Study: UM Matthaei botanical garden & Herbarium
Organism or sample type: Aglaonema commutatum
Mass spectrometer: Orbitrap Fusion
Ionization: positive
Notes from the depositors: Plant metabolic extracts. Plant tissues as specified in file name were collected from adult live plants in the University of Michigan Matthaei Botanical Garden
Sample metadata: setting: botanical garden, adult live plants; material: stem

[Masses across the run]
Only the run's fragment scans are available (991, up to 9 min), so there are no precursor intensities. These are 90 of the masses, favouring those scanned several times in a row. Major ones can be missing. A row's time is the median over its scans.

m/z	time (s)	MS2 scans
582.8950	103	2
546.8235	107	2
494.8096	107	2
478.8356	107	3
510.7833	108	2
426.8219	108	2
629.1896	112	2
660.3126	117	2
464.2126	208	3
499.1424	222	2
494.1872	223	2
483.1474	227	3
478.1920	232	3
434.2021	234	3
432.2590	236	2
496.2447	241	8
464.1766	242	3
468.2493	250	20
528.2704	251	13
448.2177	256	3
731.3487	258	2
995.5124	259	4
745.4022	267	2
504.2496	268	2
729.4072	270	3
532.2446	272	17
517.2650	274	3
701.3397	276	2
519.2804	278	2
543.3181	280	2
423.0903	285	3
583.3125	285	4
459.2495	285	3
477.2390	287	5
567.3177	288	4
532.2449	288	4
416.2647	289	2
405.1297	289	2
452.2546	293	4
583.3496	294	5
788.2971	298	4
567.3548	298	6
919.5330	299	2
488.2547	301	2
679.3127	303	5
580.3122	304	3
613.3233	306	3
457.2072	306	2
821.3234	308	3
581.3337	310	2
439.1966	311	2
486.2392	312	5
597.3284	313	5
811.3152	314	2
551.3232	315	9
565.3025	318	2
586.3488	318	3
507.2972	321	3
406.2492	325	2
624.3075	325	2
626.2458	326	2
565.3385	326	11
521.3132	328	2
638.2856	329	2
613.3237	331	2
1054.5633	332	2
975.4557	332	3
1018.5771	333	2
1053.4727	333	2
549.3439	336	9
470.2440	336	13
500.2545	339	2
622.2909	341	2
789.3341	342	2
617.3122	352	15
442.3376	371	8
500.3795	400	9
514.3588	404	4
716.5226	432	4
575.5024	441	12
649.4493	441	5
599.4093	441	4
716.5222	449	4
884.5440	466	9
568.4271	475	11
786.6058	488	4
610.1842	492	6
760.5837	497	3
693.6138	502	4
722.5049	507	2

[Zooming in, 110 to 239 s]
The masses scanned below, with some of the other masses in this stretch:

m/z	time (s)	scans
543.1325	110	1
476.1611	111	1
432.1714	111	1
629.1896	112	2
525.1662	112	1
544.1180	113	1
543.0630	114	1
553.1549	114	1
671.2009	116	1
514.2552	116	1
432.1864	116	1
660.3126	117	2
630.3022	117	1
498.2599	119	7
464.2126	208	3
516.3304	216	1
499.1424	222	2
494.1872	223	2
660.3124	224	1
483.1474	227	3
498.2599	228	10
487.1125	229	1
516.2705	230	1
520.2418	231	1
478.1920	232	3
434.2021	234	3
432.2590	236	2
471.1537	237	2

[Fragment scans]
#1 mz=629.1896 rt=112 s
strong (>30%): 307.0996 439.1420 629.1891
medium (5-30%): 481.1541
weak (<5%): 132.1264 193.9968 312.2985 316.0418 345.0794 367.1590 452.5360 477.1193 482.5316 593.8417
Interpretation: C22H38NaO19+; most likely C22H38O19 as [M+Na]+. No structure assigned. Confidence 0.97. Likely class: Organooxygen compounds.
Annotated peaks:
307.0996: C10H20NaO9+
345.0794: C12H18NaO10+
439.1420: C15H28NaO13+
629.1891: C22H38NaO19+ precursor
Possible structures for C22H38O19 [M+Na]+ (probability):
COC1C(C(=O)O)OC(OC2C(OC3COC(OC(CO)C(O)C(O)CO)C(O)C3O)OCC(O)C2O)C(O)C1O (0.45)
something else (0.55)

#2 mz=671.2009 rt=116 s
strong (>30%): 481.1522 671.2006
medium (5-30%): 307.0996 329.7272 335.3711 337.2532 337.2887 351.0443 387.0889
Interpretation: Tentative composition C24H40NaO20+. Confidence 0.74.
Annotated peaks:
307.0996: C10H20NaO9+
387.0889: C14H20NaO11+
481.1522: C17H30NaO14+
671.2006: C24H40NaO20+ precursor

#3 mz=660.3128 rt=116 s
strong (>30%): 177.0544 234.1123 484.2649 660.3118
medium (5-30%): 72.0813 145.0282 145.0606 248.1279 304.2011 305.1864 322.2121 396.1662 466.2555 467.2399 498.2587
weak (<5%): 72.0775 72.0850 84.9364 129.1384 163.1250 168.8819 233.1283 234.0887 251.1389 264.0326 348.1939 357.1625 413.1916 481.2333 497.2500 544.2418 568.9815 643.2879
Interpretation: C33H46N3O11+; most likely C33H45N3O11 as [M+H]+. No structure assigned. Confidence 0.98. Likely class: Organooxygen compounds.
Annotated peaks:
72.0813: C4H10N+
145.0282: C9H5O2+
145.0606: C5H9N2O3+
177.0544: C10H9O3+
234.1123: C13H16NO3+
248.1279: C14H18NO3+
304.2011: C17H26N3O2+
305.1864: C17H25N2O3+
322.2121: C17H28N3O3+
396.1662: C19H26NO8+
413.1916: C19H29N2O8+
466.2555: C23H36N3O7+
467.2399: C23H35N2O8+
484.2649: C23H38N3O8+
498.2587: C27H36N3O6+
660.3118: C33H46N3O11+ precursor
Possible structures for C33H45N3O11 [M+H]+ (probability):
COc1cc(C=CC(=O)NCCCNCCCCNC(=O)C=Cc2ccc(OC3OC(CO)C(O)C(O)C3O)c(OC)c2)ccc1O (in silico) (0.09)
COc1cc(C=CC(=O)NCCCCNCCCNC(=O)C=Cc2ccc(OC3OC(CO)C(O)C(O)C3O)c(OC)c2)ccc1O (in silico) (0.07)
something else (0.84)

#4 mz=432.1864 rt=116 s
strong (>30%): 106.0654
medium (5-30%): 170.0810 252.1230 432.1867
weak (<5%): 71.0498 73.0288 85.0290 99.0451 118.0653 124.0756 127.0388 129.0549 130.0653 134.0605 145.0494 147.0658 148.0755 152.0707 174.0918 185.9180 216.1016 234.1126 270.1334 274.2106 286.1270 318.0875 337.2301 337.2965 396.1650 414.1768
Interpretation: Tentative composition C19H30NO10+. Confidence 0.51.
Annotated peaks:
85.0290: C4H5O2+
106.0654: C7H8N+
148.0755: C9H10NO+
170.0810: C8H12NO3+
252.1230: C13H18NO4+
432.1867: C19H30NO10+ precursor

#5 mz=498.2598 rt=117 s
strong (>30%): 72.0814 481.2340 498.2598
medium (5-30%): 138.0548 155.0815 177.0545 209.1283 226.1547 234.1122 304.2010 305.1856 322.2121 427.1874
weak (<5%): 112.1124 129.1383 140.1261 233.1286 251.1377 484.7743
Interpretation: C27H36N3O6+; most likely C27H35N3O6 as [M+H]+. No structure assigned. Confidence 0.90.
Annotated peaks:
72.0814: C4H10N+
112.1124: C7H14N+
138.0548: C7H8NO2+
155.0815: C7H11N2O2+
177.0545: C10H9O3+
209.1283: C11H17N2O2+
226.1547: C11H20N3O2+
233.1286: C13H17N2O2+
234.1122: C13H16NO3+
304.2010: C17H26N3O2+
305.1856: C17H25N2O3+
322.2121: C17H28N3O3+
427.1874: C23H27N2O6+ loss of C4H9N
481.2340: C27H33N2O6+ loss of NH3
498.2598: C27H36N3O6+ precursor

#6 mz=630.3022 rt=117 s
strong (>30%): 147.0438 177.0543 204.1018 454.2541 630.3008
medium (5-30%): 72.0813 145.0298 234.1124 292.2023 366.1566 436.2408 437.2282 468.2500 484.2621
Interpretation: C32H44N3O10+; most likely C32H43N3O10 as [M+H]+. No structure assigned. Confidence 0.94. Likely class: Cinnamic acids and derivatives.
Annotated peaks:
72.0813: C4H10N+
147.0438: C9H7O2+
177.0543: C10H9O3+
204.1018: C12H14NO2+
234.1124: C13H16NO3+
292.2023: C16H26N3O2+
366.1566: C18H24NO7+
437.2282: C22H33N2O7+
454.2541: C22H36N3O7+
468.2500: C26H34N3O5+
484.2621: C30H34N3O3+
630.3008: C32H44N3O10+ precursor

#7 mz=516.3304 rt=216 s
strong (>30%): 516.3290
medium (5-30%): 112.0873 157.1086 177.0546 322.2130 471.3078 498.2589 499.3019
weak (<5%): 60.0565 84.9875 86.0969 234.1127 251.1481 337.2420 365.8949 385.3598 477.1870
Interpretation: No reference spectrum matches. Tentative formulas, best first: C25H46N3O8+ 0.10. Losses from the precursor: CH3NO to 471.3078. By mass alone: 86.0969 C5H12N+.

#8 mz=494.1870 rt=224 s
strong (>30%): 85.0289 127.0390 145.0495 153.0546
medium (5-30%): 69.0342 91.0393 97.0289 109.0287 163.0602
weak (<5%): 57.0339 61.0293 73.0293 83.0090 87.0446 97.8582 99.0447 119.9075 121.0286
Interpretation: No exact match. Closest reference: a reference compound, C=CCc1ccc(OC2OC(COC3OC(CO)C(O)C(O)C3O)C(O)C(O)C2O)c(O)c1 ([M+NH4]+ 492.2076), shifted by +1.9793 (+O -CH2). Ion C20H32NO13+, neutral C20H28O13. Treat the relationship as a lead only.
Annotated peaks:
57.0339: C3H5O+
61.0293: C2H5O2+
69.0342: C4H5O+
73.0293: C3H5O2+
85.0289: C4H5O2+
87.0446: C4H7O2+
91.0393: C3H7O3+
97.0289: C5H5O2+
99.0447: C5H7O2+
109.0287: C6H5O2+
127.0390: C6H7O3+
145.0495: C6H9O4+
153.0546: C8H9O3+
163.0602: C6H11O5+

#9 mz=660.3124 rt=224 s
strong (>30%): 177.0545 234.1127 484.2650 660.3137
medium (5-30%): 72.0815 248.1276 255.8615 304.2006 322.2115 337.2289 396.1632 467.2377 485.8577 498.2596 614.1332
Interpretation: C33H46N3O11+; most likely C33H45N3O11 as [M+H]+. No structure assigned. Confidence 0.98. Likely class: Organooxygen compounds.
Annotated peaks:
72.0815: C4H10N+
177.0545: C10H9O3+
234.1127: C13H16NO3+
248.1276: C14H18NO3+
322.2115: C17H28N3O3+
337.2289: C22H29N2O+
467.2377: C23H35N2O8+
484.2650: C23H38N3O8+
498.2596: C27H36N3O6+
660.3137: C33H46N3O11+ precursor
Possible structures for C33H45N3O11 [M+H]+ (probability):
COc1cc(C=CC(=O)NCCCNCCCCNC(=O)C=Cc2ccc(OC3OC(CO)C(O)C(O)C3O)c(OC)c2)ccc1O (in silico) (0.09)
COc1cc(C=CC(=O)NCCCCNCCCNC(=O)C=Cc2ccc(OC3OC(CO)C(O)C(O)C3O)c(OC)c2)ccc1O (in silico) (0.07)
something else (0.84)

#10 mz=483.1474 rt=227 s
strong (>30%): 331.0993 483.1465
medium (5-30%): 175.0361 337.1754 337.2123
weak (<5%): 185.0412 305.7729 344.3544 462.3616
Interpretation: Composition C20H28NaO12+; not identified further. Confidence 0.99.
Annotated peaks:
175.0361: C8H8NaO3+
185.0412: C6H10NaO5+
331.0993: C12H20NaO9+
483.1465: C20H28NaO12+ precursor
Possible structures for C20H28O12 [M+Na]+ (probability):
Methyl salicylate O-[rhamnosyl-(1->6)-glucoside], COC(=O)c1ccccc1OC1OC(COC2OC(C)C(O)C(O)C2O)C(O)C(O)C1O (0.08)
COc1ccccc1C(=O)OC1OC(COC2OC(C)C(O)C(O)C2O)C(O)C(O)C1O (0.06)
COC(=O)c1ccccc1OC1OC(CO)C(O)C(O)C1OC1OC(C)C(O)C(O)C1O (0.03)
something else (0.83)

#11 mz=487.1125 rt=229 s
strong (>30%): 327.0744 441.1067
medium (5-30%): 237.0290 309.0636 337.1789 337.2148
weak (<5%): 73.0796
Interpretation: Reads as metal adduct ion. Confidence 0.55.

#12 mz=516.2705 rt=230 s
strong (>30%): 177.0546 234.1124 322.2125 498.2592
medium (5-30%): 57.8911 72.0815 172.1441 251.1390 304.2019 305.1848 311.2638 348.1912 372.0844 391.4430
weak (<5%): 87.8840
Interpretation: C27H38N3O7+; most likely C27H37N3O7 as [M+H]+. No structure assigned. Confidence 0.97. Likely class: Phenols.
Annotated peaks:
72.0815: C4H10N+
172.1441: C8H18N3O+
177.0546: C10H9O3+
234.1124: C13H16NO3+
251.1390: C13H19N2O3+
304.2019: C17H26N3O2+
305.1848: C17H25N2O3+
322.2125: C17H28N3O3+
348.1912: C18H26N3O4+
498.2592: C27H36N3O6+ loss of H2O
Possible structures for C27H37N3O7 [M+H]+ (probability):
COc1cc(C=CC(=O)NCCCNCCCCNC(=O)CC(O)c2ccc(O)c(OC)c2)ccc1O (in silico) (0.07)
COc1cc(C=CC(=O)NCCCCNCCCNC(=O)CC(O)c2ccc(O)c(OC)c2)ccc1O (in silico) (0.07)
something else (0.86)

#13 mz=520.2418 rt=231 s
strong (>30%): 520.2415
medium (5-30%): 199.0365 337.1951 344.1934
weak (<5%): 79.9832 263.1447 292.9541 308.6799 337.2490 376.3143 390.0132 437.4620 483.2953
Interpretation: C27H35N3NaO6+; most likely C27H35N3O6 as [M+Na]+. No structure assigned. This ion alone may not settle the call. Confidence 0.92.
Annotated peaks:
199.0365: C10H8NaO3+
263.1447: C19H19O+
337.1951: C26H25+
344.1934: C17H27N3NaO3+
520.2415: C27H35N3NaO6+ precursor

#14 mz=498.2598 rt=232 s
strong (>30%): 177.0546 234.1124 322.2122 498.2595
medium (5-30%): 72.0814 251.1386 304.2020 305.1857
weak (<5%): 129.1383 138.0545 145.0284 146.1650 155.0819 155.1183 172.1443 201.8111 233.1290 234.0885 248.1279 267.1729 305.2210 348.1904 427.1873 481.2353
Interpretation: Formula C27H35N3O6, ion [M+H]+. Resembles Di-feruloyl-spermidine (COc1cc(C=CC(=O)NCCCCNCCCNC(=O)C=Cc2ccc(O)c(OC)c2)ccc1O) but not peak for peak; possibly an isomer. Class: Phenols.
Annotated peaks:
145.0284: C9H5O2+
146.1650: C7H20N3+
177.0546: C10H9O3+
234.1124: C13H16NO3+
305.1857: C17H25N2O3+
322.2122: C17H28N3O3+
498.2595: C27H36N3O6+ precursor

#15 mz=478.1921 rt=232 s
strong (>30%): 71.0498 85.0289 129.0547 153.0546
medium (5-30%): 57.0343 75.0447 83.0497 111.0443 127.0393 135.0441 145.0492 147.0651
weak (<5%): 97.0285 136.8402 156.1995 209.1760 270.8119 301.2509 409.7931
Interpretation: Level 2: C20H28O12 | [M+NH4]+ | COC(=O)c1ccccc1OC1OC(CO)C(O)C(O)C1OC1OC(C)C(O)C(O)C1O Regioisomers cannot be ruled out by MS2. Class: Organic oxygen compounds / Organooxygen compounds.
Annotated peaks:
57.0343: C3H5O+
71.0498: C4H7O+
75.0447: C3H7O2+
83.0497: C5H7O+
85.0289: C4H5O2+
97.0285: C5H5O2+
111.0443: C6H7O2+
127.0393: C6H7O3+
129.0547: C6H9O3+
145.0492: C6H9O4+
147.0651: C6H11O4+
153.0546: C8H9O3+

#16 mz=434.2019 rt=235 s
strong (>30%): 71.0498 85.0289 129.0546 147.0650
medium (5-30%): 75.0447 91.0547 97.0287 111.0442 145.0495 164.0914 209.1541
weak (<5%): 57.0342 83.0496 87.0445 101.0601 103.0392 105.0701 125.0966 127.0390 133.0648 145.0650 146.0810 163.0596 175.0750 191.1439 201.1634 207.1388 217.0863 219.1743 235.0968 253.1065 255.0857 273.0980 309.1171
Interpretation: C19H32NO10+; most likely C19H28O10 as [M+NH4]+. No structure assigned. Confidence 1.00. Likely class: Organooxygen compounds.
Annotated peaks:
71.0498: C4H7O+
75.0447: C3H7O2+
83.0496: C5H7O+
85.0289: C4H5O2+
91.0547: C7H7+
97.0287: C5H5O2+
111.0442: C6H7O2+
127.0390: C6H7O3+
129.0546: C6H9O3+
145.0495: C6H9O4+
147.0650: C6H11O4+
164.0914: C6H14NO4+
209.1541: C13H21O2+
Possible structures for C19H28O10 [M+NH4]+ (probability):
hydrangeifolin I, CC1OC(OCC2OC(OCc3ccccc3)C(O)C(O)C2O)C(O)C(O)C1O (0.15)
CC1OC(OC2C(OCc3ccccc3)OC(CO)C(O)C2O)C(O)C(O)C1O (0.12)
something else (0.73)

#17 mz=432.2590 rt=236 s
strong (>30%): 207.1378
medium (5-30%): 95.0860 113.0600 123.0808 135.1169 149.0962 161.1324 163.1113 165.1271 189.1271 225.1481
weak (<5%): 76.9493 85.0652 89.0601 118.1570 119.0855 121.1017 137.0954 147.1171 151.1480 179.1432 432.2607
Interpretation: C21H38NO8+; most likely C21H34O8 as [M+NH4]+. No structure assigned. Confidence 0.95.
Annotated peaks:
95.0860: C7H11+
113.0600: C6H9O2+
123.0808: C8H11O+
135.1169: C10H15+
149.0962: C10H13O+
161.1324: C12H17+
163.1113: C11H15O+
165.1271: C11H17O+
179.1432: C12H19O+
189.1271: C13H17O+
207.1378: C13H19O2+
225.1481: C13H21O3+
432.2607: C21H38NO8+ precursor

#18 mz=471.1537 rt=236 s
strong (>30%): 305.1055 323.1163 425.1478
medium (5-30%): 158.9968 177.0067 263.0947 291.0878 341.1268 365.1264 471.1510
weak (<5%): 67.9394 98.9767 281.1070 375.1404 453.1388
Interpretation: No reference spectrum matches. Tentative formulas, best first: C19H27N4O8S+ 0.14. Losses from the precursor: CH2O2 to 425.1478.

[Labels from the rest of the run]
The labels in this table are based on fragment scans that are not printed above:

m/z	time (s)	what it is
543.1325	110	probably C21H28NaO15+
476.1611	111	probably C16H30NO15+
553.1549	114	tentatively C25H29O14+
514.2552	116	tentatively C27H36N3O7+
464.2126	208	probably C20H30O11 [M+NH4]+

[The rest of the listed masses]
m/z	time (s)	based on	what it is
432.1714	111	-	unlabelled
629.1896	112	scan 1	probably C22H38O19 [M+Na]+
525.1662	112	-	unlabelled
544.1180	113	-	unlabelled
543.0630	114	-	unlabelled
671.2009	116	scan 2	tentatively C24H40NaO20+
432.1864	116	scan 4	tentatively C19H30NO10+
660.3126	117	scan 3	probably C33H45N3O11 [M+H]+
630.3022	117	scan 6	probably C32H43N3O10 [M+H]+
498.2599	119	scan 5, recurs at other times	probably C27H35N3O6 [M+H]+ (perhaps background, or a peak's tail)
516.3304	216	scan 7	unlabelled
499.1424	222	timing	probably [M+Na]+ of the molecule that gives 494.1872 (C20H28O13)
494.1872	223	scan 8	probably C20H28O13 [M+NH4]+
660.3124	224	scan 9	probably C33H45N3O11 [M+H]+
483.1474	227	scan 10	C20H28NaO12+
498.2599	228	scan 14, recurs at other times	tentatively Di-feruloyl-spermidine or an isomer, C27H35N3O6 [M+H]+ (perhaps background, or a peak's tail)
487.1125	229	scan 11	probably a metal adduct ion
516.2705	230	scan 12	probably C27H37N3O7 [M+H]+
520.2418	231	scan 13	probably C27H35N3O6 [M+Na]+
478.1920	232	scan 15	putatively COC(=O)c1ccccc1OC1OC(CO)C(O)C(O)C1OC1OC(C)C(O)C(O)C1O or an isomer, C20H28O12 [M+NH4]+
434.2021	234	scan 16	probably C19H28O10 [M+NH4]+
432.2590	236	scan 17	probably C21H34O8 [M+NH4]+
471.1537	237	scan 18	unlabelled

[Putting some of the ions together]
- At 223 s, 2 masses probably come from one molecule, C20H28O13: 494.1872 [M+NH4]+ and 499.1424 [M+Na]+.